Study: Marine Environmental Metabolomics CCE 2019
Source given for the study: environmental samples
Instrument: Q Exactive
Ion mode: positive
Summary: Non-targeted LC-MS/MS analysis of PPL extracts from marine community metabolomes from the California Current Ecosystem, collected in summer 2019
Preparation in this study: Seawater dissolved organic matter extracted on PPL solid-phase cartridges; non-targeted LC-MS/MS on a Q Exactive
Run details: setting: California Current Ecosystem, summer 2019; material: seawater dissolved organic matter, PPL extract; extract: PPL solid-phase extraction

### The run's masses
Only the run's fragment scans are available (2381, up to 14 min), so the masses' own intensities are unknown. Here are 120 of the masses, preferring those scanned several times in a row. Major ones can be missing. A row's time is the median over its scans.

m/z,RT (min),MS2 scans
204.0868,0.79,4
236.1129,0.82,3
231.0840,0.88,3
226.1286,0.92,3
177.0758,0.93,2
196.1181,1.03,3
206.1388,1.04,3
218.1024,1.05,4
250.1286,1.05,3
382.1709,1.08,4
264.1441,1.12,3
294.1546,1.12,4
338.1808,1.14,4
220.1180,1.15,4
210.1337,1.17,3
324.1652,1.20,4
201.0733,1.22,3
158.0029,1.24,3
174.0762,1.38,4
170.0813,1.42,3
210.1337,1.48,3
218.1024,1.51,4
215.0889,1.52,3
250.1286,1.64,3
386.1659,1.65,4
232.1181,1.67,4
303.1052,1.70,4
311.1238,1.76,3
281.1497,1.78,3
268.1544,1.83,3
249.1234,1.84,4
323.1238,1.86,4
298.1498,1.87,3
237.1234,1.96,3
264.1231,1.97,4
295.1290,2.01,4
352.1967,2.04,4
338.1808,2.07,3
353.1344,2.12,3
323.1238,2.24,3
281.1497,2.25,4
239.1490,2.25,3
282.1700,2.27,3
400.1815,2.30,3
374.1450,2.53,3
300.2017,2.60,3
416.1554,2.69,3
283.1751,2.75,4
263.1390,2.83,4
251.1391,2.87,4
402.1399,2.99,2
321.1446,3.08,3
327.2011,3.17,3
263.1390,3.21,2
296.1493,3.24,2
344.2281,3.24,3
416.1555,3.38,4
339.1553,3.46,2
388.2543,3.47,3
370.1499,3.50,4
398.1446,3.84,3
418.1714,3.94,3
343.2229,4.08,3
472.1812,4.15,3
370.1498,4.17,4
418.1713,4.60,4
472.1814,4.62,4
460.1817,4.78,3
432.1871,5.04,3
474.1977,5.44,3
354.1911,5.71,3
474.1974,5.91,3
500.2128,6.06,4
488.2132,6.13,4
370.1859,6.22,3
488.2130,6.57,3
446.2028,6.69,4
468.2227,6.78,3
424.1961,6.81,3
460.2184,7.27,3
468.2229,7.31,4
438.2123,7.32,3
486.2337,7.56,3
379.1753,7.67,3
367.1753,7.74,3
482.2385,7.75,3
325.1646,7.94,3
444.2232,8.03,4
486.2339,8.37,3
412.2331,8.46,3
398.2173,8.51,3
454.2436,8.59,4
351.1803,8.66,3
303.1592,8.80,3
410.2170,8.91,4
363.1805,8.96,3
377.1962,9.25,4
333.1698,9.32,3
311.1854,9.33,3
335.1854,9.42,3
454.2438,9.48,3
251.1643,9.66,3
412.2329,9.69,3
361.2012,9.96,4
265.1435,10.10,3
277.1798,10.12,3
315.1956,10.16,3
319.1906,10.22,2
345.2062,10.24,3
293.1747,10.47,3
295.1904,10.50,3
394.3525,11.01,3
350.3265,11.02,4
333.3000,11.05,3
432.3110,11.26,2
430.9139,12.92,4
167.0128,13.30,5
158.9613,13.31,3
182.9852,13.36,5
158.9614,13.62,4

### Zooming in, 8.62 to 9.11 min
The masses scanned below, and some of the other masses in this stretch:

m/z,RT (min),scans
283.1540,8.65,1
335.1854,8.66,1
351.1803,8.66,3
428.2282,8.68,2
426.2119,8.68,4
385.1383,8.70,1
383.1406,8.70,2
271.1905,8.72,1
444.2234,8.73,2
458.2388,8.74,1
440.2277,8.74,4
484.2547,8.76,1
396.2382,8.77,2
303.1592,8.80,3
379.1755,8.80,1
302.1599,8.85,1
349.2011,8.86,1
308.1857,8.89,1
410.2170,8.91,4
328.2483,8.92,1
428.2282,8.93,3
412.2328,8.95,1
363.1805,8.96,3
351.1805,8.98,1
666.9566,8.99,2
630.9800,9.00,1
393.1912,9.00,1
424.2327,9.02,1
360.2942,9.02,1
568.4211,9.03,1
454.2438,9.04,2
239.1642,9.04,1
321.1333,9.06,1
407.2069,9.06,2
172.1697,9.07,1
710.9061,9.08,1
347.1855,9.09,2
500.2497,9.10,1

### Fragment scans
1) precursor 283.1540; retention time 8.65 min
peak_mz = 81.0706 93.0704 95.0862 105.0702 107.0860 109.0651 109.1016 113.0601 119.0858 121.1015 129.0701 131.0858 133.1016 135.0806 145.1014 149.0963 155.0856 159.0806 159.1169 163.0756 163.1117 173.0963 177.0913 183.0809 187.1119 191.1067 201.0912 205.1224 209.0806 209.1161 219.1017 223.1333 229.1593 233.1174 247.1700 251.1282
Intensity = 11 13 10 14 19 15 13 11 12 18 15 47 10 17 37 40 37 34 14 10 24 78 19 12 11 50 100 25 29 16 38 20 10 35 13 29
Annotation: C15H23O5+; most likely C15H22O5 as [M+H]+. No structure assigned.
Assigned peaks:
m/z 81.0706 C6H9+
m/z 93.0704 C7H9+ (C8H14O5 lost)
m/z 95.0862 C7H11+ (C8H12O5 lost)
m/z 105.0702 C8H9+ (C7H14O5 lost)
m/z 107.0860 C8H11+ (C7H12O5 lost)
m/z 109.0651 C7H9O+ (C8H14O4 lost)
m/z 109.1016 C8H13+ (C7H10O5 lost)
m/z 113.0601 C6H9O2+ (C9H14O3 lost)
m/z 119.0858 C9H11+ (C6H12O5 lost)
m/z 121.1015 C9H13+ (C6H10O5 lost)
m/z 129.0701 C10H9+
m/z 131.0858 C10H11+ (C5H12O5 lost)
m/z 133.1016 C10H13+ (C5H10O5 lost)
m/z 135.0806 C9H11O+ (C6H12O4 lost)
m/z 145.1014 C11H13+ (C4H10O5 lost)
m/z 149.0963 C10H13O+ (C5H10O4 lost)
m/z 155.0856 C12H11+
m/z 159.1169 C12H15+ (C3H8O5 lost)
m/z 163.0756 C10H11O2+ (C5H12O3 lost)
m/z 163.1117 C11H15O+ (C4H8O4 lost)
m/z 173.0963 C12H13O+
m/z 177.0913 C11H13O2+ (C4H10O3 lost)
m/z 183.0809 C13H11O+
m/z 187.1119 C13H15O+
m/z 191.1067 C12H15O2+ (C3H8O3 lost)
m/z 201.0912 C13H13O2+
m/z 205.1224 C13H17O2+ (C2H6O3 lost)
m/z 209.0806 C11H13O4+ (C4H10O lost)
m/z 219.1017 C13H15O3+
m/z 223.1333 C13H19O3+ (C2H4O2 lost)
m/z 233.1174 C14H17O3+
m/z 251.1282 C14H19O4+ (CH4O lost)

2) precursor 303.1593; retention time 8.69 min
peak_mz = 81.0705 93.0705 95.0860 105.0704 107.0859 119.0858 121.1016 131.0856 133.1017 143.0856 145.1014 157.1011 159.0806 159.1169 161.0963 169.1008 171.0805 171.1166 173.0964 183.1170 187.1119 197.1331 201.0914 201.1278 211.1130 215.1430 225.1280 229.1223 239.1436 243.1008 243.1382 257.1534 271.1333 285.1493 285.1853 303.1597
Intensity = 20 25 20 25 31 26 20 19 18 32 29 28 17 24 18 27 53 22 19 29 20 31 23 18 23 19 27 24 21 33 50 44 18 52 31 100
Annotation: The ion is C18H23O4+.
Assigned peaks:
m/z 81.0705 C6H9+
m/z 93.0705 C7H9+
m/z 95.0860 C7H11+
m/z 105.0704 C8H9+ (C10H14O4 lost)
m/z 107.0859 C8H11+ (C10H12O4 lost)
m/z 119.0858 C9H11+ (C9H12O4 lost)
m/z 121.1016 C9H13+ (C9H10O4 lost)
m/z 131.0856 C10H11+ (C8H12O4 lost)
m/z 133.1017 C10H13+ (C8H10O4 lost)
m/z 143.0856 C11H11+ (C7H12O4 lost)
m/z 145.1014 C11H13+ (C7H10O4 lost)
m/z 157.1011 C12H13+ (C6H10O4 lost)
m/z 159.0806 C11H11O+ (C7H12O3 lost)
m/z 159.1169 C12H15+ (C6H8O4 lost)
m/z 161.0963 C11H13O+ (C7H10O3 lost)
m/z 169.1008 C13H13+ (C5H10O4 lost)
m/z 171.0805 C12H11O+ (C6H12O3 lost)
m/z 171.1166 C13H15+ (C5H8O4 lost)
m/z 173.0964 C12H13O+ (C6H10O3 lost)
m/z 183.1170 C14H15+ (C4H8O4 lost)
m/z 187.1119 C13H15O+ (C5H8O3 lost)
m/z 197.1331 C15H17+ (C3H6O4 lost)
m/z 201.0914 C13H13O2+ (C5H10O2 lost)
m/z 201.1278 C14H17O+ (C4H6O3 lost)
m/z 211.1130 C15H15O+ (C3H8O3 lost)
m/z 215.1430 C15H19O+ (C3H4O3 lost)
m/z 225.1280 C16H17O+ (C2H6O3 lost)
m/z 229.1223 C15H17O2+ (C3H6O2 lost)
m/z 239.1436 C17H19O+ (CH2O2 + H2O lost)
m/z 243.1382 C16H19O2+ (C2H4O2 lost)
m/z 271.1333 C17H19O3+ (CH4O lost)
m/z 285.1493 C18H21O3+ (H2O lost)
m/z 303.1597 precursor

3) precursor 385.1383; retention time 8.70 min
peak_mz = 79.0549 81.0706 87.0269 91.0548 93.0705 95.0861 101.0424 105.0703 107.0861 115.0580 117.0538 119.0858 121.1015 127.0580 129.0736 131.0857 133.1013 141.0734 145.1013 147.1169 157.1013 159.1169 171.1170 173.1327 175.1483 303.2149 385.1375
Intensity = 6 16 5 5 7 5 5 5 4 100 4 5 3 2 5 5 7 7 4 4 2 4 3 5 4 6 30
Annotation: Fragments with one fitting formula: 133.1013 C10H13+, 131.0857 C10H11+, 119.0858 C9H11+, 95.0861 C7H11+, 93.0705 C7H9+, 91.0548 C7H7+, 81.0706 C6H9+, 79.0549 C6H7+.

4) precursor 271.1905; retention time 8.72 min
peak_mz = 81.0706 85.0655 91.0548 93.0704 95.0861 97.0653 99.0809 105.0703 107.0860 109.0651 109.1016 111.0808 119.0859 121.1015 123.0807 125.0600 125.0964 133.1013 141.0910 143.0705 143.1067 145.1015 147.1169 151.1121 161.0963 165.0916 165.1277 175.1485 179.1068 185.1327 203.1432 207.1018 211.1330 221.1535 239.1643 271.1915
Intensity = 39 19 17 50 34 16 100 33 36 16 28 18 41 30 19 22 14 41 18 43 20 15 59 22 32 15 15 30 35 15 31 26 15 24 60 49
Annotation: C15H27O4+; most likely C15H26O4 as [M+H]+. No structure assigned.
Assigned peaks:
m/z 81.0706 C6H9+ (C9H18O4 lost)
m/z 85.0655 C5H9O+ (C10H18O3 lost)
m/z 91.0548 C7H7+
m/z 93.0704 C7H9+ (C8H18O4 lost)
m/z 95.0861 C7H11+ (C8H16O4 lost)
m/z 97.0653 C6H9O+ (C9H18O3 lost)
m/z 99.0809 C6H11O+ (C9H16O3 lost)
m/z 105.0703 C8H9+
m/z 107.0860 C8H11+ (C7H16O4 lost)
m/z 109.0651 C7H9O+ (C8H18O3 lost)
m/z 109.1016 C8H13+ (C7H14O4 lost)
m/z 111.0808 C7H11O+ (C8H16O3 lost)
m/z 119.0859 C9H11+
m/z 121.1015 C9H13+ (C6H14O4 lost)
m/z 123.0807 C8H11O+ (C7H16O3 lost)
m/z 125.0600 C7H9O2+ (C8H18O2 lost)
m/z 125.0964 C8H13O+ (C7H14O3 lost)
m/z 133.1013 C10H13+
m/z 141.0910 C8H13O2+ (C7H14O2 lost)
m/z 143.0705 C7H11O3+ (C8H16O lost)
m/z 143.1067 C8H15O2+ (C7H12O2 lost)
m/z 145.1015 C11H13+
m/z 147.1169 C11H15+
m/z 151.1121 C10H15O+ (C5H12O3 lost)
m/z 165.1277 C11H17O+ (C4H10O3 lost)
m/z 175.1485 C13H19+
m/z 185.1327 C14H17+
m/z 203.1432 C14H19O+
m/z 211.1330 C12H19O3+ (C3H8O lost)
m/z 221.1535 C14H21O2+
m/z 239.1643 C14H23O3+ (CH4O lost)
m/z 271.1915 precursor

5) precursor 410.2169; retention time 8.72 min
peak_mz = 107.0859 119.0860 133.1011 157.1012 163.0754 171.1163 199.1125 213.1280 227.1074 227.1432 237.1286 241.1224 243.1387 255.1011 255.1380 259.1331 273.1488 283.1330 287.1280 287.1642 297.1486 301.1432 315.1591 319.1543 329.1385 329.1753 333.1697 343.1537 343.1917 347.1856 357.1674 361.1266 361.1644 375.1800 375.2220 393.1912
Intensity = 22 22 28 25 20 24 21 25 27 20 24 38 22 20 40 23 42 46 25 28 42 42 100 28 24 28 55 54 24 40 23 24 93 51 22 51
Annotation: C21H32NO7+; most likely C21H28O7 as [M+NH4]+. No structure assigned.
Assigned peaks:
m/z 107.0859 C8H11+
m/z 119.0860 C9H11+
m/z 133.1011 C10H13+
m/z 157.1012 C12H13+
m/z 163.0754 C10H11O2+
m/z 199.1125 C14H15O+
m/z 213.1280 C15H17O+ (C6H15NO6 lost)
m/z 227.1432 C16H19O+ (C5H13NO6 lost)
m/z 243.1387 C16H19O2+ (C5H13NO5 lost)
m/z 259.1331 C16H19O3+ (C5H13NO4 lost)
m/z 273.1488 C17H21O3+ (C4H11NO4 lost)
m/z 283.1330 C18H19O3+
m/z 287.1642 C18H23O3+ (C3H9NO4 lost)
m/z 297.1486 C19H21O3+
m/z 315.1591 C19H23O4+
m/z 319.1543 C18H23O5+ (C3H9NO2 lost)
m/z 329.1385 C19H21O5+
m/z 329.1753 C20H25O4+
m/z 333.1697 C19H25O5+ (C2H7NO2 lost)
m/z 347.1856 C20H27O5+ (CH5NO2 lost)
m/z 393.1912 C21H29O7+ (NH3 lost)

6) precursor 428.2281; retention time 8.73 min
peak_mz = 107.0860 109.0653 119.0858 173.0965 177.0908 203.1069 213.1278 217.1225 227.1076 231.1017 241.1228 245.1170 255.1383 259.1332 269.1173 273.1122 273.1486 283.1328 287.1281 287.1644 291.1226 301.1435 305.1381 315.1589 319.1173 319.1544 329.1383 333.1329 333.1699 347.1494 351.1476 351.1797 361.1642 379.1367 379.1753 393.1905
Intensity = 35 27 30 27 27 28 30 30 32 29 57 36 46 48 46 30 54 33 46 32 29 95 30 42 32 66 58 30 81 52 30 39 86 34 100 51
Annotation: C21H34NO8+; most likely C21H30O8 as [M+NH4]+. No structure assigned.
Assigned peaks:
m/z 107.0860 C8H11+
m/z 109.0653 C7H9O+
m/z 119.0858 C9H11+
m/z 173.0965 C12H13O+
m/z 177.0908 C11H13O2+
m/z 203.1069 C13H15O2+
m/z 213.1278 C15H17O+
m/z 217.1225 C14H17O2+
m/z 227.1076 C15H15O2+
m/z 231.1017 C14H15O3+
m/z 283.1328 C18H19O3+
m/z 287.1644 C18H23O3+
m/z 301.1435 C18H21O4+
m/z 319.1544 C18H23O5+
m/z 333.1699 C19H25O5+
m/z 347.1494 C19H23O6+
m/z 379.1753 C20H27O7+

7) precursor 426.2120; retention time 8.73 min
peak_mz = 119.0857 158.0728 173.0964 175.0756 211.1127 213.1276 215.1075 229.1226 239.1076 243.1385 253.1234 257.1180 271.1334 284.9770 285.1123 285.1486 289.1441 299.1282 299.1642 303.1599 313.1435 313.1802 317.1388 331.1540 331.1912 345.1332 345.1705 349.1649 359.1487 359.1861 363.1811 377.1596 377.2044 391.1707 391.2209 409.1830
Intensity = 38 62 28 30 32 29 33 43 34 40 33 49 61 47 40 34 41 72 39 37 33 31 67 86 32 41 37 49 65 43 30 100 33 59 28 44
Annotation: C21H32NO8+; most likely C21H28O8 as [M+NH4]+. No structure assigned.
Assigned peaks:
m/z 119.0857 C9H11+
m/z 158.0728 C11H10O+•
m/z 173.0964 C12H13O+
m/z 175.0756 C11H11O2+
m/z 211.1127 C15H15O+
m/z 213.1276 C15H17O+
m/z 215.1075 C14H15O2+
m/z 229.1226 C15H17O2+ (C6H15NO6 lost)
m/z 243.1385 C16H19O2+ (C5H13NO6 lost)
m/z 285.1486 C18H21O3+
m/z 289.1441 C17H21O4+ (C4H11NO4 lost)
m/z 299.1282 C18H19O4+
m/z 299.1642 C19H23O3+
m/z 303.1599 C18H23O4+ (C3H9NO4 lost)
m/z 313.1435 C19H21O4+
m/z 313.1802 C20H25O3+
m/z 317.1388 C18H21O5+
m/z 331.1912 C20H27O4+ (CH5NO4 lost)
m/z 345.1705 C20H25O5+
m/z 349.1649 C19H25O6+ (C2H7NO2 lost)
m/z 363.1811 C20H27O6+ (CH5NO2 lost)
m/z 377.1596 C20H25O7+

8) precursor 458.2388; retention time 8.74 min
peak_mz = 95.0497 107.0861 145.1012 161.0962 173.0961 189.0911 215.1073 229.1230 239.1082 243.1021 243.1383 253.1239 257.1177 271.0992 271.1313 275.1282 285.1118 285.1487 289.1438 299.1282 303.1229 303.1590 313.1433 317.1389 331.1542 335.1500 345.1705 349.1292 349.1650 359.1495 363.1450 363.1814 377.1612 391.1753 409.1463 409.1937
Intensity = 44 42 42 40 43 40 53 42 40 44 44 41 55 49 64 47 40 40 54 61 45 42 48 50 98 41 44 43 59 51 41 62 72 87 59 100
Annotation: C22H36NO9+; most likely C22H32O9 as [M+NH4]+. No structure assigned.
Assigned peaks:
m/z 95.0497 C6H7O+
m/z 107.0861 C8H11+
m/z 145.1012 C11H13+
m/z 161.0962 C11H13O+
m/z 173.0961 C12H13O+
m/z 189.0911 C12H13O2+
m/z 215.1073 C14H15O2+
m/z 229.1230 C15H17O2+
m/z 239.1082 C16H15O2+
m/z 243.1021 C15H15O3+
m/z 243.1383 C16H19O2+
m/z 331.1542 C19H23O5+
m/z 345.1705 C20H25O5+
m/z 349.1650 C19H25O6+
m/z 359.1495 C20H23O6+
m/z 363.1450 C19H23O7+
m/z 363.1814 C20H27O6+
m/z 377.1612 C20H25O7+
m/z 391.1753 C21H27O7+

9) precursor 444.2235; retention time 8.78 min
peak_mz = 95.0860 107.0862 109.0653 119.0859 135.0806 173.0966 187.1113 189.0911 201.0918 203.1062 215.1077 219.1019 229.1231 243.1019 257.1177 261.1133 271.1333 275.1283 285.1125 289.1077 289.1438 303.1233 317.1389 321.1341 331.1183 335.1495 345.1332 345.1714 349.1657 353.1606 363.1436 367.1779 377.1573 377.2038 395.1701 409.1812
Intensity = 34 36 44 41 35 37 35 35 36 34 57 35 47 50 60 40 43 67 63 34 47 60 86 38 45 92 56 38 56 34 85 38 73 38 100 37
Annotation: C21H34NO9+; most likely C21H30O9 as [M+NH4]+. No structure assigned.
Assigned peaks:
m/z 95.0860 C7H11+
m/z 107.0862 C8H11+
m/z 109.0653 C7H9O+
m/z 119.0859 C9H11+
m/z 135.0806 C9H11O+
m/z 173.0966 C12H13O+
m/z 189.0911 C12H13O2+
m/z 201.0918 C13H13O2+
m/z 215.1077 C14H15O2+
m/z 219.1019 C13H15O3+
m/z 229.1231 C15H17O2+
m/z 243.1019 C15H15O3+
m/z 317.1389 C18H21O5+
m/z 331.1183 C18H19O6+
m/z 335.1495 C18H23O6+
m/z 345.1714 C20H25O5+
m/z 349.1657 C19H25O6+
m/z 353.1606 C18H25O7+ (C3H9NO2 lost)
m/z 395.1701 C20H27O8+

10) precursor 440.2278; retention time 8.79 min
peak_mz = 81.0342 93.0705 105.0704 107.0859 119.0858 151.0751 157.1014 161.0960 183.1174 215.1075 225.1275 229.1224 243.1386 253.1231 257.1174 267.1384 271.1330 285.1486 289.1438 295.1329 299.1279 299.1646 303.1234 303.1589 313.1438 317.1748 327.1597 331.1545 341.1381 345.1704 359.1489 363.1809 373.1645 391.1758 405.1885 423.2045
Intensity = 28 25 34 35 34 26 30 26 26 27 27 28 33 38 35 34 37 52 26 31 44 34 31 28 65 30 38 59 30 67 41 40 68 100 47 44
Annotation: C22H34NO8+; most likely C22H30O8 as [M+NH4]+. No structure assigned.
Assigned peaks:
m/z 81.0342 C5H5O+
m/z 93.0705 C7H9+
m/z 105.0704 C8H9+
m/z 107.0859 C8H11+
m/z 119.0858 C9H11+
m/z 151.0751 C9H11O2+
m/z 157.1014 C12H13+
m/z 161.0960 C11H13O+
m/z 183.1174 C14H15+
m/z 215.1075 C14H15O2+
m/z 225.1275 C16H17O+
m/z 229.1224 C15H17O2+
m/z 243.1386 C16H19O2+ (C6H15NO6 lost)
m/z 289.1438 C17H21O4+ (C5H13NO4 lost)
m/z 295.1329 C19H19O3+
m/z 299.1646 C19H23O3+
m/z 313.1438 C19H21O4+
m/z 317.1748 C19H25O4+ (C3H9NO4 lost)
m/z 327.1597 C20H23O4+
m/z 331.1545 C19H23O5+
m/z 345.1704 C20H25O5+
m/z 363.1809 C20H27O6+ (C2H7NO2 lost)
m/z 391.1758 C21H27O7+

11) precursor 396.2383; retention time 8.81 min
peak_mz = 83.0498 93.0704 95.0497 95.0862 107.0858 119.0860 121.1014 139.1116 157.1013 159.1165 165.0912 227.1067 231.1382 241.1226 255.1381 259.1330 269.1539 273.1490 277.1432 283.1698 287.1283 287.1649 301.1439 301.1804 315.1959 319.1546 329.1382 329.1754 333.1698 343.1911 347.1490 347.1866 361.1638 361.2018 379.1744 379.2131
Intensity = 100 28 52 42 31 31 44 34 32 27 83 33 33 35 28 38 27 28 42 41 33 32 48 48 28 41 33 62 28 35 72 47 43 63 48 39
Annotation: C21H34NO6+; most likely C21H30O6 as [M+NH4]+. No structure assigned.
Assigned peaks:
m/z 83.0498 C5H7O+
m/z 93.0704 C7H9+
m/z 95.0497 C6H7O+
m/z 95.0862 C7H11+
m/z 107.0858 C8H11+
m/z 119.0860 C9H11+
m/z 121.1014 C9H13+
m/z 139.1116 C9H15O+
m/z 157.1013 C12H13+
m/z 159.1165 C12H15+
m/z 165.0912 C10H13O2+
m/z 231.1382 C15H19O2+ (C6H15NO4 lost)
m/z 269.1539 C18H21O2+
m/z 283.1698 C19H23O2+
m/z 287.1649 C18H23O3+
m/z 301.1439 C18H21O4+
m/z 301.1804 C19H25O3+
m/z 315.1959 C20H27O3+
m/z 319.1546 C18H23O5+
m/z 329.1754 C20H25O4+
m/z 333.1698 C19H25O5+
m/z 343.1911 C21H27O4+ (2 H2O + NH3 lost)
m/z 347.1866 C20H27O5+
m/z 361.2018 C21H29O5+ (H2O + NH3 lost)
m/z 379.2131 C21H31O6+ (NH3 lost)

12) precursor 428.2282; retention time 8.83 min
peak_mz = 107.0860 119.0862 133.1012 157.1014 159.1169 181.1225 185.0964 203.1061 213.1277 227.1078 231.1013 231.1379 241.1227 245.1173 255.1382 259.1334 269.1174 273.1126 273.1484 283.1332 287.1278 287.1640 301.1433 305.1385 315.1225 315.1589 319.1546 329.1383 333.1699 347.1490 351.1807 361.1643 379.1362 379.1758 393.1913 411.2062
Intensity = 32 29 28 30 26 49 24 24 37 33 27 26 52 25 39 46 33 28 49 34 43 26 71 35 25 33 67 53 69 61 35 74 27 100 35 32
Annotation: C21H34NO8+; most likely C21H30O8 as [M+NH4]+. No structure assigned.
Assigned peaks:
m/z 107.0860 C8H11+
m/z 119.0862 C9H11+
m/z 133.1012 C10H13+
m/z 157.1014 C12H13+
m/z 159.1169 C12H15+
m/z 181.1225 C11H17O2+
m/z 185.0964 C13H13O+
m/z 213.1277 C15H17O+
m/z 227.1078 C15H15O2+
m/z 231.1379 C15H19O2+ (C6H15NO6 lost)
m/z 283.1332 C18H19O3+
m/z 319.1546 C18H23O5+
m/z 333.1699 C19H25O5+
m/z 347.1490 C19H23O6+
m/z 351.1807 C19H27O6+ (C2H7NO2 lost)
m/z 379.1758 C20H27O7+
m/z 393.1913 C21H29O7+ (H2O + NH3 lost)

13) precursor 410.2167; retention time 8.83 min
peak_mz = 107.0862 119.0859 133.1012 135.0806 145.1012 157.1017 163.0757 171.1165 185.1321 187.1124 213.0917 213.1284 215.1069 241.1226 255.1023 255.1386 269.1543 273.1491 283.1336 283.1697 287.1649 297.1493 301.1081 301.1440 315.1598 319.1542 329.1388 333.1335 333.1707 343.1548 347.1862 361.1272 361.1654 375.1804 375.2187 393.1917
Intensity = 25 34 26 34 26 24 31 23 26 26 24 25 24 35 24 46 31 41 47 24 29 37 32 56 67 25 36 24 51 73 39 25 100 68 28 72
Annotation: C21H32NO7+; most likely C21H28O7 as [M+NH4]+. No structure assigned.
Assigned peaks:
m/z 107.0862 C8H11+
m/z 119.0859 C9H11+
m/z 133.1012 C10H13+
m/z 135.0806 C9H11O+
m/z 145.1012 C11H13+
m/z 157.1017 C12H13+
m/z 163.0757 C10H11O2+
m/z 171.1165 C13H15+
m/z 185.1321 C14H17+
m/z 187.1124 C13H15O+
m/z 213.0917 C14H13O2+
m/z 213.1284 C15H17O+ (C6H15NO6 lost)
m/z 215.1069 C14H15O2+ (C7H17NO5 lost)
m/z 269.1543 C18H21O2+
m/z 273.1491 C17H21O3+ (C4H11NO4 lost)
m/z 283.1336 C18H19O3+
m/z 283.1697 C19H23O2+
m/z 287.1649 C18H23O3+ (C3H9NO4 lost)
m/z 297.1493 C19H21O3+
m/z 301.1440 C18H21O4+
m/z 315.1598 C19H23O4+
m/z 319.1542 C18H23O5+ (C3H9NO2 lost)
m/z 329.1388 C19H21O5+
m/z 333.1335 C18H21O6+
m/z 333.1707 C19H25O5+ (C2H7NO2 lost)
m/z 343.1548 C20H23O5+
m/z 347.1862 C20H27O5+ (CH5NO2 lost)
m/z 361.1654 C20H25O6+
m/z 375.1804 C21H27O6+ (H2O + NH3 lost)
m/z 393.1917 C21H29O7+ (NH3 lost)

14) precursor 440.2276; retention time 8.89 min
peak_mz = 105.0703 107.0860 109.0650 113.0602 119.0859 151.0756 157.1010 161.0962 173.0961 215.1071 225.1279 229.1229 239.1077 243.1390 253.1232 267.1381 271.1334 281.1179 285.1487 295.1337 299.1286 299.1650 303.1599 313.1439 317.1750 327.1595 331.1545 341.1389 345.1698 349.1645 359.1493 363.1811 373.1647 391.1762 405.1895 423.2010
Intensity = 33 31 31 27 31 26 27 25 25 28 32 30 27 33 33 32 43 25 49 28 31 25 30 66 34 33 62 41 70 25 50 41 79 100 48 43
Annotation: C22H34NO8+; most likely C22H30O8 as [M+NH4]+. No structure assigned.
Assigned peaks:
m/z 105.0703 C8H9+
m/z 107.0860 C8H11+
m/z 109.0650 C7H9O+
m/z 113.0602 C6H9O2+
m/z 119.0859 C9H11+
m/z 151.0756 C9H11O2+
m/z 157.1010 C12H13+
m/z 161.0962 C11H13O+
m/z 173.0961 C12H13O+
m/z 215.1071 C14H15O2+
m/z 225.1279 C16H17O+
m/z 229.1229 C15H17O2+
m/z 239.1077 C16H15O2+
m/z 243.1390 C16H19O2+ (C6H15NO6 lost)
m/z 295.1337 C19H19O3+
m/z 299.1650 C19H23O3+
m/z 303.1599 C18H23O4+ (C4H11NO4 lost)
m/z 313.1439 C19H21O4+
m/z 317.1750 C19H25O4+ (C3H9NO4 lost)
m/z 327.1595 C20H23O4+
m/z 331.1545 C19H23O5+
m/z 341.1389 C20H21O5+
m/z 345.1698 C20H25O5+
m/z 359.1493 C20H23O6+
m/z 363.1811 C20H27O6+ (C2H7NO2 lost)
m/z 373.1647 C21H25O6+
m/z 391.1762 C21H27O7+

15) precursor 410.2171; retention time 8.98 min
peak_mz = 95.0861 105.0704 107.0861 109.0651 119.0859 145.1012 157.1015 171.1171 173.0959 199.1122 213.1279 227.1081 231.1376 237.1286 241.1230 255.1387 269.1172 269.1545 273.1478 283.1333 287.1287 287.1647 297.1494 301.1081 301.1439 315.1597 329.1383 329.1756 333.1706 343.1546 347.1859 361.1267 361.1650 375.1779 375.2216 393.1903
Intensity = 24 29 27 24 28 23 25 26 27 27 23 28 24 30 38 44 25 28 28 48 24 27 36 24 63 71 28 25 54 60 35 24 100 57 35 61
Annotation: C21H32NO7+; most likely C21H28O7 as [M+NH4]+. No structure assigned.
Assigned peaks:
m/z 95.0861 C7H11+
m/z 105.0704 C8H9+
m/z 107.0861 C8H11+
m/z 109.0651 C7H9O+
m/z 119.0859 C9H11+
m/z 145.1012 C11H13+
m/z 157.1015 C12H13+
m/z 171.1171 C13H15+
m/z 173.0959 C12H13O+
m/z 199.1122 C14H15O+
m/z 213.1279 C15H17O+ (C6H15NO6 lost)
m/z 269.1545 C18H21O2+
m/z 283.1333 C18H19O3+
m/z 287.1647 C18H23O3+ (C3H9NO4 lost)
m/z 297.1494 C19H21O3+
m/z 301.1439 C18H21O4+
m/z 315.1597 C19H23O4+
m/z 329.1756 C20H25O4+
m/z 333.1706 C19H25O5+ (C2H7NO2 lost)
m/z 343.1546 C20H23O5+
m/z 347.1859 C20H27O5+ (CH5NO2 lost)
m/z 361.1650 C20H25O6+

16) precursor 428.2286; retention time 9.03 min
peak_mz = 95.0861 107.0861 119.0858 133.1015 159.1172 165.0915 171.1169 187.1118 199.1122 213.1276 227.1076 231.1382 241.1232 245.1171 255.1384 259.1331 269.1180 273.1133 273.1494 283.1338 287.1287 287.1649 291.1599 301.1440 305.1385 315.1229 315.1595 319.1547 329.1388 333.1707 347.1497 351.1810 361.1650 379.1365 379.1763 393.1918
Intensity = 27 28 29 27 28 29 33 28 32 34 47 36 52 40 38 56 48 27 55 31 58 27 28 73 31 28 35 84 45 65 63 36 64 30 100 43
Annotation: C21H34NO8+; most likely C21H30O8 as [M+NH4]+. No structure assigned.
Assigned peaks:
m/z 95.0861 C7H11+
m/z 107.0861 C8H11+
m/z 119.0858 C9H11+
m/z 133.1015 C10H13+
m/z 159.1172 C12H15+
m/z 165.0915 C10H13O2+
m/z 171.1169 C13H15+
m/z 187.1118 C13H15O+
m/z 199.1122 C14H15O+
m/z 213.1276 C15H17O+
m/z 227.1076 C15H15O2+
m/z 231.1382 C15H19O2+ (C6H15NO6 lost)
m/z 283.1338 C18H19O3+
m/z 287.1649 C18H23O3+
m/z 291.1599 C17H23O4+ (C4H11NO4 lost)
m/z 301.1440 C18H21O4+
m/z 315.1229 C18H19O5+
m/z 315.1595 C19H23O4+
m/z 319.1547 C18H23O5+
m/z 329.1388 C19H21O5+
m/z 333.1707 C19H25O5+
m/z 347.1497 C19H23O6+
m/z 351.1810 C19H27O6+ (C2H7NO2 lost)
m/z 361.1650 C20H25O6+
m/z 379.1763 C20H27O7+
m/z 393.1918 C21H29O7+ (H2O + NH3 lost)

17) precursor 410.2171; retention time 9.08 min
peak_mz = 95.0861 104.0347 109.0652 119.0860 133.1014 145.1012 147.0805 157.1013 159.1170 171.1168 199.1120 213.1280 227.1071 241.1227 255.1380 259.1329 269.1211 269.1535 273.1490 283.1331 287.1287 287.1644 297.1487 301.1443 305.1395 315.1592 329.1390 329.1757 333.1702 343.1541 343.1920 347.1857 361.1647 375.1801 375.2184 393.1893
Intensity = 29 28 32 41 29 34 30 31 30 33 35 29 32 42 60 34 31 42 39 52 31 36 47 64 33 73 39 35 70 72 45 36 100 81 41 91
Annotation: The ion is C21H32NO7+.
Assigned peaks:
m/z 95.0861 C7H11+
m/z 109.0652 C7H9O+
m/z 119.0860 C9H11+
m/z 133.1014 C10H13+
m/z 145.1012 C11H13+
m/z 147.0805 C10H11O+
m/z 157.1013 C12H13+
m/z 159.1170 C12H15+
m/z 171.1168 C13H15+
m/z 199.1120 C14H15O+
m/z 213.1280 C15H17O+ (C6H15NO6 lost)
m/z 259.1329 C16H19O3+ (C5H13NO4 lost)
m/z 269.1535 C18H21O2+
m/z 273.1490 C17H21O3+ (C4H11NO4 lost)
m/z 283.1331 C18H19O3+
m/z 287.1644 C18H23O3+ (C3H9NO4 lost)
m/z 297.1487 C19H21O3+
m/z 301.1443 C18H21O4+
m/z 305.1395 C17H21O5+ (C4H11NO2 lost)
m/z 315.1592 C19H23O4+
m/z 329.1390 C19H21O5+
m/z 329.1757 C20H25O4+
m/z 333.1702 C19H25O5+ (C2H7NO2 lost)
m/z 343.1541 C20H23O5+
m/z 347.1857 C20H27O5+ (CH5NO2 lost)
m/z 361.1647 C20H25O6+

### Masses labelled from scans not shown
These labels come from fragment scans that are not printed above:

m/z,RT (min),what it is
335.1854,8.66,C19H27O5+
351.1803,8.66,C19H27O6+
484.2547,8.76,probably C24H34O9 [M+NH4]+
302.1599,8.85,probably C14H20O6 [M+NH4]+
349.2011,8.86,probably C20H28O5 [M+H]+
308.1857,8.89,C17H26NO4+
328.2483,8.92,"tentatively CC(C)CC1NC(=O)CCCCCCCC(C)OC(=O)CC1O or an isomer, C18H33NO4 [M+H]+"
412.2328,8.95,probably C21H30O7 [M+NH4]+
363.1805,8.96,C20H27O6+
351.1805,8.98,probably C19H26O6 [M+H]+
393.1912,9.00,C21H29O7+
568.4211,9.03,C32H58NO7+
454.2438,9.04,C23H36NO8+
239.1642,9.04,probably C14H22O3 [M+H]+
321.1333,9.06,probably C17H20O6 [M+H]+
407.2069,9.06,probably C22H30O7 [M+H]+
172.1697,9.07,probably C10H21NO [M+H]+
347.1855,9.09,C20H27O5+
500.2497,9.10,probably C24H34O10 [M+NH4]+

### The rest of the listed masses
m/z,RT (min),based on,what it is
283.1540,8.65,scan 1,probably C15H22O5 [M+H]+
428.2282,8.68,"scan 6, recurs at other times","probably C21H30O8 [M+NH4]+ (perhaps background, or a peak's tail)"
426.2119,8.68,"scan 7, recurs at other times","probably C21H28O8 [M+NH4]+ (perhaps background, or a peak's tail)"
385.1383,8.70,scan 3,unassigned
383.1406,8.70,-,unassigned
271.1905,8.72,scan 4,probably C15H26O4 [M+H]+
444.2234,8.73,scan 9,probably C21H30O9 [M+NH4]+
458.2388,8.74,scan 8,probably C22H32O9 [M+NH4]+
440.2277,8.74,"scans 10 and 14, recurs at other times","probably C22H30O8 [M+NH4]+ (perhaps background, or a peak's tail)"
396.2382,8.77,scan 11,probably C21H30O6 [M+NH4]+
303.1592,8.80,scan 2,C18H23O4+
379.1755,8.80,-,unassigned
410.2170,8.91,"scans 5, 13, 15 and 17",probably C21H28O7 [M+NH4]+
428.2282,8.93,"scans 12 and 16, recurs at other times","probably C21H30O8 [M+NH4]+ (perhaps background, or a peak's tail)"
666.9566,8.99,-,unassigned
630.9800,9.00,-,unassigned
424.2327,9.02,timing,probably [M+NH4]+ of the molecule that gives 407.2069 (C22H30O7)
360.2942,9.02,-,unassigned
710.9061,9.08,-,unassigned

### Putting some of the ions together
- At 9.06 min, 2 masses probably come from one molecule, C22H30O7: 407.2069 [M+H]+ and 424.2327 [M+NH4]+.